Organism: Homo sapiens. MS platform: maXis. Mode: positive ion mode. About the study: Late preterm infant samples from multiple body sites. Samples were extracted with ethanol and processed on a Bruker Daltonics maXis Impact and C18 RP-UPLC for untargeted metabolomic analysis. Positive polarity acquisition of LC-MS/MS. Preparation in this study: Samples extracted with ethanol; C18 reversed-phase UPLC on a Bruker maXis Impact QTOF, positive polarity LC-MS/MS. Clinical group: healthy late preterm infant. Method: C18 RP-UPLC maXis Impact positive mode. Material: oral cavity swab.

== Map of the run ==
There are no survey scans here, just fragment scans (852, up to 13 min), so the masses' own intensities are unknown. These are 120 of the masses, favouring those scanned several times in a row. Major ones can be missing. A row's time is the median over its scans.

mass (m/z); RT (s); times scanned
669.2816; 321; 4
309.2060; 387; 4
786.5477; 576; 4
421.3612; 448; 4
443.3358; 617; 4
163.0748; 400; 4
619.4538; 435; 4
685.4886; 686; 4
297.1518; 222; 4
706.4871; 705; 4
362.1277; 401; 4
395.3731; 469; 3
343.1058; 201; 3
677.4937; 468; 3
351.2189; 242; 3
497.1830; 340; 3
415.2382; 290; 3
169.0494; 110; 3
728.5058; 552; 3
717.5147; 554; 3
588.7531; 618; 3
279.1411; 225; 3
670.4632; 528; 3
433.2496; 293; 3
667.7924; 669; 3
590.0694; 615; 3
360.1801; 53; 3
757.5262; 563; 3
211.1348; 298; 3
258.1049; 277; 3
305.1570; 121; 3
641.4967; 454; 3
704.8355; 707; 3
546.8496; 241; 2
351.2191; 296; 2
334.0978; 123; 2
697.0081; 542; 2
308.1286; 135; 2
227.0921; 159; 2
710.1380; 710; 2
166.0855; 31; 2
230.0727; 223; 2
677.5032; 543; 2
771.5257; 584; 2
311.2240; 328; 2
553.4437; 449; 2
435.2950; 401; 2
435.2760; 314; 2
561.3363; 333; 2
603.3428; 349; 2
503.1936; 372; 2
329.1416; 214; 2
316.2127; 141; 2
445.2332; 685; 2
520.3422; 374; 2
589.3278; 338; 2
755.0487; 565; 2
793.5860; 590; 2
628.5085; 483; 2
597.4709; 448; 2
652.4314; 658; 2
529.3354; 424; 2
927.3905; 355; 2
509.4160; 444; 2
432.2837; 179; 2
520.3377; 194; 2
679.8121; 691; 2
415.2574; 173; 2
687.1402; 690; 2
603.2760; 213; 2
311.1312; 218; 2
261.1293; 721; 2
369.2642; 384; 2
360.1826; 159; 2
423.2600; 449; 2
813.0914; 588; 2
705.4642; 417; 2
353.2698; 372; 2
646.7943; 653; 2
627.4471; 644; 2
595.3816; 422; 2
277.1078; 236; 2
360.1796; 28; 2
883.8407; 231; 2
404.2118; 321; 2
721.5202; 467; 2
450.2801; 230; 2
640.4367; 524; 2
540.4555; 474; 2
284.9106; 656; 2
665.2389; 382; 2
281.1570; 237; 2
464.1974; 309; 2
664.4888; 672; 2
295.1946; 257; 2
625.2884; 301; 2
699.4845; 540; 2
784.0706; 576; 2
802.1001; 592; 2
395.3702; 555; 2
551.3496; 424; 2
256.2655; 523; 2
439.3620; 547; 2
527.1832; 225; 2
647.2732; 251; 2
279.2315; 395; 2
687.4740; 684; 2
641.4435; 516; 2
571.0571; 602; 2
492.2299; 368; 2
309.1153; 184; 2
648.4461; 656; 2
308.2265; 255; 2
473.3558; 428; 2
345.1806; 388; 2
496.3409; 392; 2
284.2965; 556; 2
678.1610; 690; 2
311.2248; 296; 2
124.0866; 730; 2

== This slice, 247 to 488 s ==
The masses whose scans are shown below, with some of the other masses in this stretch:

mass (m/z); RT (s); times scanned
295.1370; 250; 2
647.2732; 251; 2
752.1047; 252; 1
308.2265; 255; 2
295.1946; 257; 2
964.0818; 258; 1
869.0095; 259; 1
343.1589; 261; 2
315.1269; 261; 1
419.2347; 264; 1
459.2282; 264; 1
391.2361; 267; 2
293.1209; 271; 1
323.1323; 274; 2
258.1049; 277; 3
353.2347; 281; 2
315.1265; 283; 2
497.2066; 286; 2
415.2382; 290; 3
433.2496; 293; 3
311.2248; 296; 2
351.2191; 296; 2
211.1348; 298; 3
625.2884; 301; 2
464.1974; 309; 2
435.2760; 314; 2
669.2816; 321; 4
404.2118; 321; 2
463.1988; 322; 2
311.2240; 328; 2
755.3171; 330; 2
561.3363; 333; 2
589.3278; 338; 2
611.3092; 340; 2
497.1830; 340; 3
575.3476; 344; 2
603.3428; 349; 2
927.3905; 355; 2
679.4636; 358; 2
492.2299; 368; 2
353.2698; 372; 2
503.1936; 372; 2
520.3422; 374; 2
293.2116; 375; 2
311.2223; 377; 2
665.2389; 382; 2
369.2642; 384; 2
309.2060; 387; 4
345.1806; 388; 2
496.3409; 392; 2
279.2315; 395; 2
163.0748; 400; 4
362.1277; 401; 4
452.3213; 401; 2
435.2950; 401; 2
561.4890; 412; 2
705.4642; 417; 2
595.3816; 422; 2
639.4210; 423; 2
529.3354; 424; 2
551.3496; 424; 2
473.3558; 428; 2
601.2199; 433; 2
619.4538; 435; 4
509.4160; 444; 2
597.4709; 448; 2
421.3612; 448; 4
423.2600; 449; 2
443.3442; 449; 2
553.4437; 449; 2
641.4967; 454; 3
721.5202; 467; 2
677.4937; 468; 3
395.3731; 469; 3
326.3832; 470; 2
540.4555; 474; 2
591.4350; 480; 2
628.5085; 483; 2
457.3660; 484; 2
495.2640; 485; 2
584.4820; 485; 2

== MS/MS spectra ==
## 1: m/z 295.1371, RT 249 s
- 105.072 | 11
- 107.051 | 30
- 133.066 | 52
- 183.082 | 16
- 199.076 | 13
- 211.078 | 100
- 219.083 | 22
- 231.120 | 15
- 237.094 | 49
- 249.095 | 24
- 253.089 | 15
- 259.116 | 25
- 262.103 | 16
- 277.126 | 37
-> Neutral losses: H2O to 277.126, 2 H2O to 259.116, C2H6O to 249.095, CH2O2 + H2O to 231.120. Formula candidates: C16H23O3S+ 0.39.

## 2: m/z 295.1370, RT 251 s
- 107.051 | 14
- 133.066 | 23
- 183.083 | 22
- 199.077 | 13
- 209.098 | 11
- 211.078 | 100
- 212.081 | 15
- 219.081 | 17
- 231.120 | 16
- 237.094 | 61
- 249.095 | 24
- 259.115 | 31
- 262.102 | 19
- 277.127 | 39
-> C19H19O3+; most likely C19H18O3 as [M+H]+. No structure assigned.

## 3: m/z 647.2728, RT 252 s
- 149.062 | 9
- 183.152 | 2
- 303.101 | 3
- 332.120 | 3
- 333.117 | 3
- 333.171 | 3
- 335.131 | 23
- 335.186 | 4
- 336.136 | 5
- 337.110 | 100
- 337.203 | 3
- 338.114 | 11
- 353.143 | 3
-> Formula candidates: C30H47O13S+ 0.11.

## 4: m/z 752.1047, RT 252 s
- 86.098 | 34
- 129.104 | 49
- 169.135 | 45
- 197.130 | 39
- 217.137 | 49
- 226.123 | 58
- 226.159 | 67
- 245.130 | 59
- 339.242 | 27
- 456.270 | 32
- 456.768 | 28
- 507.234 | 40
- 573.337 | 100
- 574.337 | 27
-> By mass alone: 169.135 C9H17N2O+, 86.098 C5H12N+.

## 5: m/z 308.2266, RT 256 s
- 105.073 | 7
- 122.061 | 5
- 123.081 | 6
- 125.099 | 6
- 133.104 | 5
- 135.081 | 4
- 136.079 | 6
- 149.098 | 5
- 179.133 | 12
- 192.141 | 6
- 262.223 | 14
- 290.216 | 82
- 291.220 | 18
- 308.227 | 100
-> Neutral losses: H2O to 290.216, CH2O2 to 262.223. Formula candidates: C15H34NO3S+ 0.10.

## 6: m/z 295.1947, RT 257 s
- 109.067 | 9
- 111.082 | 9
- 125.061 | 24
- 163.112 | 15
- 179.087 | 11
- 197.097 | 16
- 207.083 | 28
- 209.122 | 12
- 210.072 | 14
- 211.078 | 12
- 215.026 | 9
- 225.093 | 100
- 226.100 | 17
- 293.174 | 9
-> By mass alone: 125.061 C7H9O2+, 111.082 C7H11O+.

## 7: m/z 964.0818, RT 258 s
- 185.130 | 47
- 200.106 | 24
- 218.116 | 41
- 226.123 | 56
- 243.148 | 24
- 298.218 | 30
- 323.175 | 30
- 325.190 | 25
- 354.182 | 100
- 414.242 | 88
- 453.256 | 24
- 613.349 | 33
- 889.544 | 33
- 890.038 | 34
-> Not annotated.

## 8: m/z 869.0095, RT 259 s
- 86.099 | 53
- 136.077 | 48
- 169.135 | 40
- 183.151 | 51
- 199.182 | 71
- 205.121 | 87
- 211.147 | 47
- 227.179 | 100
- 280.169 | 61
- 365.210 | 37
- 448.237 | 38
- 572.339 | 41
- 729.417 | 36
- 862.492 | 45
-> By mass alone: 169.135 C9H17N2O+.

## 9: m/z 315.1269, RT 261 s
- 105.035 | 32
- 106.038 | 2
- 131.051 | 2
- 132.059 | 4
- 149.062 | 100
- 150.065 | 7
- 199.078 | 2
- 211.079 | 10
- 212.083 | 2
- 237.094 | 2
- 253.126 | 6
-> [M+H]+ of C18H18O5; probably Diethylene glycol dibenzoate, O=C(OCCOCCOC(=O)c1ccccc1)c1ccccc1 or a near isomer. (p = 0.87).
Candidates for C18H18O5 [M+H]+, with the chance of each: Diethylene glycol dibenzoate, O=C(OCCOCCOC(=O)c1ccccc1)c1ccccc1: 0.47 | other: 0.53
Peaks: 105.035: C7H5O+ | 149.062: C9H9O2+

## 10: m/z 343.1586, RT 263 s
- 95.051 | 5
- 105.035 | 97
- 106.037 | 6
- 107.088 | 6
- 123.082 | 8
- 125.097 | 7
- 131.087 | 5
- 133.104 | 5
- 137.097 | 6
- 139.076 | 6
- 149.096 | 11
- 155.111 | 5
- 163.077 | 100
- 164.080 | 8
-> Ion formula probably C18H20FN4O2+. A better scan would help confirm this. (p = 0.72).
Peaks: 107.088: C5H12FO+ | 125.097: C8H13O+ | 133.104: C7H14FO+ | 139.076: C8H11O2+ | 163.077: C10H11O2+

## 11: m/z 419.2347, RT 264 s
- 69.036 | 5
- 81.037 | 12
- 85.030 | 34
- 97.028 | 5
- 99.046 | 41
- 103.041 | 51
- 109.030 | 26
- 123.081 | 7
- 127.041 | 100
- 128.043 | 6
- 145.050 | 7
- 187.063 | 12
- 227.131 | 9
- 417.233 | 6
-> By mass alone: 99.046 C5H7O2+, 85.030 C4H5O2+.

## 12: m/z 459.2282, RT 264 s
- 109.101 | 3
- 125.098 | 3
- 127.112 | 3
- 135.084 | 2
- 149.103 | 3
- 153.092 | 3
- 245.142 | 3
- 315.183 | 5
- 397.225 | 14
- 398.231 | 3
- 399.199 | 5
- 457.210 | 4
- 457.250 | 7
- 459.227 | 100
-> By mass alone: 125.098 C8H13O+.

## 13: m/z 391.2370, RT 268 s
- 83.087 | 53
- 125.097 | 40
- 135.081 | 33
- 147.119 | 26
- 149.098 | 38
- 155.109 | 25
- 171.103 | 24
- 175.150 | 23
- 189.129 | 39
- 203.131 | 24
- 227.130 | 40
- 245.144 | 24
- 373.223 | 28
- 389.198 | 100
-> Ion formula probably C19H35O8+. A better scan would help confirm this. (p = 0.77).
Peaks: 83.087: C6H11+ | 125.097: C8H13O+ | 135.081: C9H11O+ | 149.098: C10H13O+ | 155.109: C9H15O2+ | 171.103: C9H15O3+ | 175.150: C13H19+ | 189.129: C13H17O+ | 227.130: C12H19O4+ | 373.223: C19H33O7+

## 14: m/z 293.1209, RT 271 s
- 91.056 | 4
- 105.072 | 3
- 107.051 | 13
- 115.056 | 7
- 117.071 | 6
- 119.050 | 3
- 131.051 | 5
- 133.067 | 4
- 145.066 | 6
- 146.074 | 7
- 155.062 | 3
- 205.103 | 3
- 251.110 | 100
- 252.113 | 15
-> Ion formula C19H17O3+; adduct and structure open. Some main peaks are unassigned, so the spectrum may be mixed.

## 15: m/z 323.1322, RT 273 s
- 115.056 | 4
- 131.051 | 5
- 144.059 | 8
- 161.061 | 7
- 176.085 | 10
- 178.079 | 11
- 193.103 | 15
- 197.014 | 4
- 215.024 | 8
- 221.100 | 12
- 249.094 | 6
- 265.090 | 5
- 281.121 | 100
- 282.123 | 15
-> Ion formula probably C20H19O4+. Some main peaks are unassigned, so the spectrum may be mixed.

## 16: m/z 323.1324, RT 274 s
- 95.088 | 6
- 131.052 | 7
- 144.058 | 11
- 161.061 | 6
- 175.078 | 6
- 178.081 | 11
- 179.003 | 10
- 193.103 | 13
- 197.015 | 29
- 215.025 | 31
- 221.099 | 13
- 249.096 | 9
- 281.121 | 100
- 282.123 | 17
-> Likely calcium adduct ion: CaC17H24O2Na+. (p = 0.56)

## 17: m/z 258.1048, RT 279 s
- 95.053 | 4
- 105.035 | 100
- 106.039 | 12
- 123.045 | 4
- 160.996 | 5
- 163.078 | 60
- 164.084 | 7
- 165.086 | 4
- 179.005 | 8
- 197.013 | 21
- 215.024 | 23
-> Likely calcium adduct ion: CaC10H20NO4+. (p = 0.52)

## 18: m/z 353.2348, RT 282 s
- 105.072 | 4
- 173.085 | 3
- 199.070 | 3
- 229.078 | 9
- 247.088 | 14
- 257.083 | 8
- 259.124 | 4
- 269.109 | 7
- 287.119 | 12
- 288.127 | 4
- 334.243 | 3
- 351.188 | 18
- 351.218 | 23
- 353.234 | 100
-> Ion formula probably C20H33O5+. A better scan would help confirm this.

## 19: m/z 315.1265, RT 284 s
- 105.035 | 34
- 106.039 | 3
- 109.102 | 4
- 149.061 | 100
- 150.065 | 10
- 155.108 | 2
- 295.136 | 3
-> [M+H]+ of C18H18O5; best candidate, uncertain: Diethylene glycol dibenzoate, O=C(OCCOCCOC(=O)c1ccccc1)c1ccccc1. (p = 0.56).
Candidates for C18H18O5 [M+H]+, with the chance of each: Diethylene glycol dibenzoate, O=C(OCCOCCOC(=O)c1ccccc1)c1ccccc1: 0.56 | other: 0.44
Peaks: 105.035: C7H5O+ | 149.061: C9H9O2+

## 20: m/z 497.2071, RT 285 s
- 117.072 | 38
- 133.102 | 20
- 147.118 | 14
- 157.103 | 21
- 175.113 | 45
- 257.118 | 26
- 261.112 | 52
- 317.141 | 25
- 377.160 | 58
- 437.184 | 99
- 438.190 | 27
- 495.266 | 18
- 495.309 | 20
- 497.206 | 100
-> Neutral losses: C2H4O2 to 437.184, C6H12O6 to 317.141.

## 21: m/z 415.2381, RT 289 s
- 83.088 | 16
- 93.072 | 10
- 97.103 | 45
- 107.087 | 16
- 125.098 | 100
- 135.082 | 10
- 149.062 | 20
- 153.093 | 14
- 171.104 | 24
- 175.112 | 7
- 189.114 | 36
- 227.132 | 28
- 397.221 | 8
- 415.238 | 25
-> Ion formula probably C21H35O8+. (p = 0.67).
Peaks: 97.103: C7H13+ | 107.087: C8H11+ | 125.098: C8H13O+ | 135.082: C9H11O+ | 153.093: C9H13O2+ | 175.112: C12H15O+ | 189.114: C9H17O4+ | 397.221: C21H33O7+ | 415.238: precursor

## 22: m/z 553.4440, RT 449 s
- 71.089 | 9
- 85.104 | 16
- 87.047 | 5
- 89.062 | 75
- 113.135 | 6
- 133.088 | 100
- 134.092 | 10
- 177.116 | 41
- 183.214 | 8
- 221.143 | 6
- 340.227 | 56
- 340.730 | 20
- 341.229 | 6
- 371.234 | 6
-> Ion formula probably C28H61N2O8+. Another ion of the same compound would help confirm this. Some main peaks are unassigned, so the spectrum may be mixed.

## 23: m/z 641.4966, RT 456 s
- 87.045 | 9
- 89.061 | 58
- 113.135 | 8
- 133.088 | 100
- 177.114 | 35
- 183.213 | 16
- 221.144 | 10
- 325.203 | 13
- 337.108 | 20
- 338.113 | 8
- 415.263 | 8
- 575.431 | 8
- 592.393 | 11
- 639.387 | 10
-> By mass alone: 89.061 C4H9O2+, 87.045 C4H7O2+.

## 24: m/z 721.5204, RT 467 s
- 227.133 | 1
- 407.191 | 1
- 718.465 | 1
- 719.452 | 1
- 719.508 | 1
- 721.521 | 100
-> Ion formula probably C40H74NaO9+. Another ion of the same compound would help confirm this.

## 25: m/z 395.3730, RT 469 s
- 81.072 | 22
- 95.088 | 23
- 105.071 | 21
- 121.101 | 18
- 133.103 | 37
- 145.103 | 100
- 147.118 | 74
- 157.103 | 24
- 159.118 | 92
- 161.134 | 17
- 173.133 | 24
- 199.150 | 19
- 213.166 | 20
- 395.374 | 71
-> Not annotated.

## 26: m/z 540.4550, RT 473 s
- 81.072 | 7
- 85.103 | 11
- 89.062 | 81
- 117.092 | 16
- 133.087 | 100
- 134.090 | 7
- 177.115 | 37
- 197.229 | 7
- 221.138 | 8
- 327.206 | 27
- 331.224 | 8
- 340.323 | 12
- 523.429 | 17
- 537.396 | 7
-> Neutral losses: NH3 to 523.429. By mass alone: 81.072 C6H9+.

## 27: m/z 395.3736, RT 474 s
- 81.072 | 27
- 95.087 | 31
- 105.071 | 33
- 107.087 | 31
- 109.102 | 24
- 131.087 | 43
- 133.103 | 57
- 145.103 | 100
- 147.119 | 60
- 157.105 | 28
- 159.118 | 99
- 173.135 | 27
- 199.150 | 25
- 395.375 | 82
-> By mass alone: 109.102 C8H13+, 107.087 C8H11+, 95.087 C7H11+.

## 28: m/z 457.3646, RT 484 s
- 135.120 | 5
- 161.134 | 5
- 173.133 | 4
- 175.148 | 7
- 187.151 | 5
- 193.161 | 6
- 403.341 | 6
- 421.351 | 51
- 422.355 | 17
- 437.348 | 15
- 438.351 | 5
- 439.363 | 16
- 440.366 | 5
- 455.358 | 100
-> Formula candidates: C30H49O3+ 0.24.

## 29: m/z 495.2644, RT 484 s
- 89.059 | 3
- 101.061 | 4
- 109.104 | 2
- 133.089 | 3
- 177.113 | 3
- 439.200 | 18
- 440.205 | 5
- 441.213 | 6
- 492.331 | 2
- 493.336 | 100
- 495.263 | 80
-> Ion formula C30H40O4P+; adduct and structure open. A better scan would help confirm this.

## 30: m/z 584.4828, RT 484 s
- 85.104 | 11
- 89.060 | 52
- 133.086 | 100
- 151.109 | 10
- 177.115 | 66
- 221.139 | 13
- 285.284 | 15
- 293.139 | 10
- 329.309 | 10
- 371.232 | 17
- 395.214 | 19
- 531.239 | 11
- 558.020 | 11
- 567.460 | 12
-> Neutral losses: NH3 to 567.460. By mass alone: 89.060 C4H9O2+.

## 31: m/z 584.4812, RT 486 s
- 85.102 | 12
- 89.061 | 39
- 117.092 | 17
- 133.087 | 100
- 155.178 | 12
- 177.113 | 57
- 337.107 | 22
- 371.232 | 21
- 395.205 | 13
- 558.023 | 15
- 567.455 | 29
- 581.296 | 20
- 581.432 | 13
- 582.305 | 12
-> Neutral losses: NH3 to 567.455. By mass alone: 155.178 C11H23+, 89.061 C4H9O2+, 85.102 C6H13+.

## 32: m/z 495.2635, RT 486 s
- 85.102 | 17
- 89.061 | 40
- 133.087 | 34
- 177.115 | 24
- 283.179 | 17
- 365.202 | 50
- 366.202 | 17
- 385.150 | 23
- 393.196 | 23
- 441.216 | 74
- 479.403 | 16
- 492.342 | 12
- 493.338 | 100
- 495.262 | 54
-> Ion formula probably C30H40O4P+. A better scan would help confirm this.

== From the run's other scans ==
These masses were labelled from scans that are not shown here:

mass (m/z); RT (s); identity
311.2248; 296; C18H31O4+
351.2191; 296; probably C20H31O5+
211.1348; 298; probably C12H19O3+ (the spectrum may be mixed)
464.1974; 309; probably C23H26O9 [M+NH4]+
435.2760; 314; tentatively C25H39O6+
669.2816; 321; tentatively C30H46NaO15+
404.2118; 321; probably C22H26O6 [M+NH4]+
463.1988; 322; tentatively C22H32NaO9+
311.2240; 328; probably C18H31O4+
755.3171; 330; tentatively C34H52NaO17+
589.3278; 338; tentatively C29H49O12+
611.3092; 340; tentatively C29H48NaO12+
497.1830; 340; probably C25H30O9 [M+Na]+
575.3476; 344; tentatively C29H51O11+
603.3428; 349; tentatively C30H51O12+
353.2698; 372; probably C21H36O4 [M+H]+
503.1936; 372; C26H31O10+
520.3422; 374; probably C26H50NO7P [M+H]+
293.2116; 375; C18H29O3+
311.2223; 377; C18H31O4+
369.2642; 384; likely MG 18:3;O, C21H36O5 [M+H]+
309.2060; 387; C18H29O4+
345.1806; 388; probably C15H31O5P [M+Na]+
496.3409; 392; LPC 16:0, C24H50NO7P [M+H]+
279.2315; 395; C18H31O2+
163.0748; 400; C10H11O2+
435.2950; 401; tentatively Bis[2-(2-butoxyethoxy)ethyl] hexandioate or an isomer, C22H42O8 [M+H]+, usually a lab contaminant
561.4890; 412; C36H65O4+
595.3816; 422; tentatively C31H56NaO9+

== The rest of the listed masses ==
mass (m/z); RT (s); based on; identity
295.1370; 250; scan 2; probably C19H18O3 [M+H]+
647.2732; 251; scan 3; unassigned
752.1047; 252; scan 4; unassigned
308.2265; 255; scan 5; unassigned
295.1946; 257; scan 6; unassigned
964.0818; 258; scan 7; unassigned
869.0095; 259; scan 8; unassigned
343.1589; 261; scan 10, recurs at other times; tentatively C18H20FN4O2+ (perhaps background, or a peak's tail)
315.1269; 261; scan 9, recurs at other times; likely Diethylene glycol dibenzoate or an isomer, C18H18O5 [M+H]+, usually a lab contaminant (perhaps background, or a peak's tail)
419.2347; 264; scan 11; unassigned
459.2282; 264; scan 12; unassigned
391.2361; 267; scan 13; tentatively C19H35O8+
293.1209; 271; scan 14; probably C19H17O3+ (the spectrum may be mixed)
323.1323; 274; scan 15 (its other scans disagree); tentatively C20H19O4+ (the spectrum may be mixed)
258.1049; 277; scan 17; probably a calcium adduct ion
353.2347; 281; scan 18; tentatively C20H33O5+
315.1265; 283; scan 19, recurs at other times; tentatively Diethylene glycol dibenzoate, C18H18O5 [M+H]+, usually a lab contaminant (perhaps background, or a peak's tail)
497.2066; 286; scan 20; unassigned
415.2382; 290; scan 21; tentatively C21H35O8+
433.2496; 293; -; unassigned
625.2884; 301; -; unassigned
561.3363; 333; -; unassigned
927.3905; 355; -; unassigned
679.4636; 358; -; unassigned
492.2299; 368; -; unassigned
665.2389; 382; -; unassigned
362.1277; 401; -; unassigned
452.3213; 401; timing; probably [M+NH4]+ of the molecule that gives 435.2950 (tentatively Bis[2-(2-butoxyethoxy)ethyl] hexandioate or an isomer), usually a lab contaminant
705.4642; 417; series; probably a PEG-type polymer or detergent, in a series with steps of C2H4O
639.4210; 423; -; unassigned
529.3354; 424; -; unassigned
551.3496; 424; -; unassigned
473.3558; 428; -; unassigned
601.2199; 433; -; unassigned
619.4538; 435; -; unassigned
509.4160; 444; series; probably a PEG-type polymer or detergent, in a series with steps of C2H4O
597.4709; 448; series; probably a PEG-type polymer or detergent, in a series with steps of C2H4O
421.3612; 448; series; probably a PEG-type polymer or detergent, in a series with steps of C2H4O
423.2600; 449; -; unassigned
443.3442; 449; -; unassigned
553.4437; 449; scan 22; tentatively C28H61N2O8+ (the spectrum may be mixed)
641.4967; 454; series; probably a PEG-type polymer or detergent, in a series with steps of C2H4O
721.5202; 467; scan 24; tentatively C40H74NaO9+
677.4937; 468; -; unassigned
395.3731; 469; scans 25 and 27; unassigned
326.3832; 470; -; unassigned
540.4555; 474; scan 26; unassigned
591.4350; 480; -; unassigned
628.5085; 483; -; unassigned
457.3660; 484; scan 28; unassigned
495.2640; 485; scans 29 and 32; probably C30H40O4P+
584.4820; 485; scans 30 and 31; unassigned

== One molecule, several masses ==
- At 401 s, 2 masses probably come from one molecule, tentatively Bis[2-(2-butoxyethoxy)ethyl] hexandioate or an isomer (C22H42O8), usually a lab contaminant: 435.2950 [M+H]+ and 452.3213 [M+NH4]+.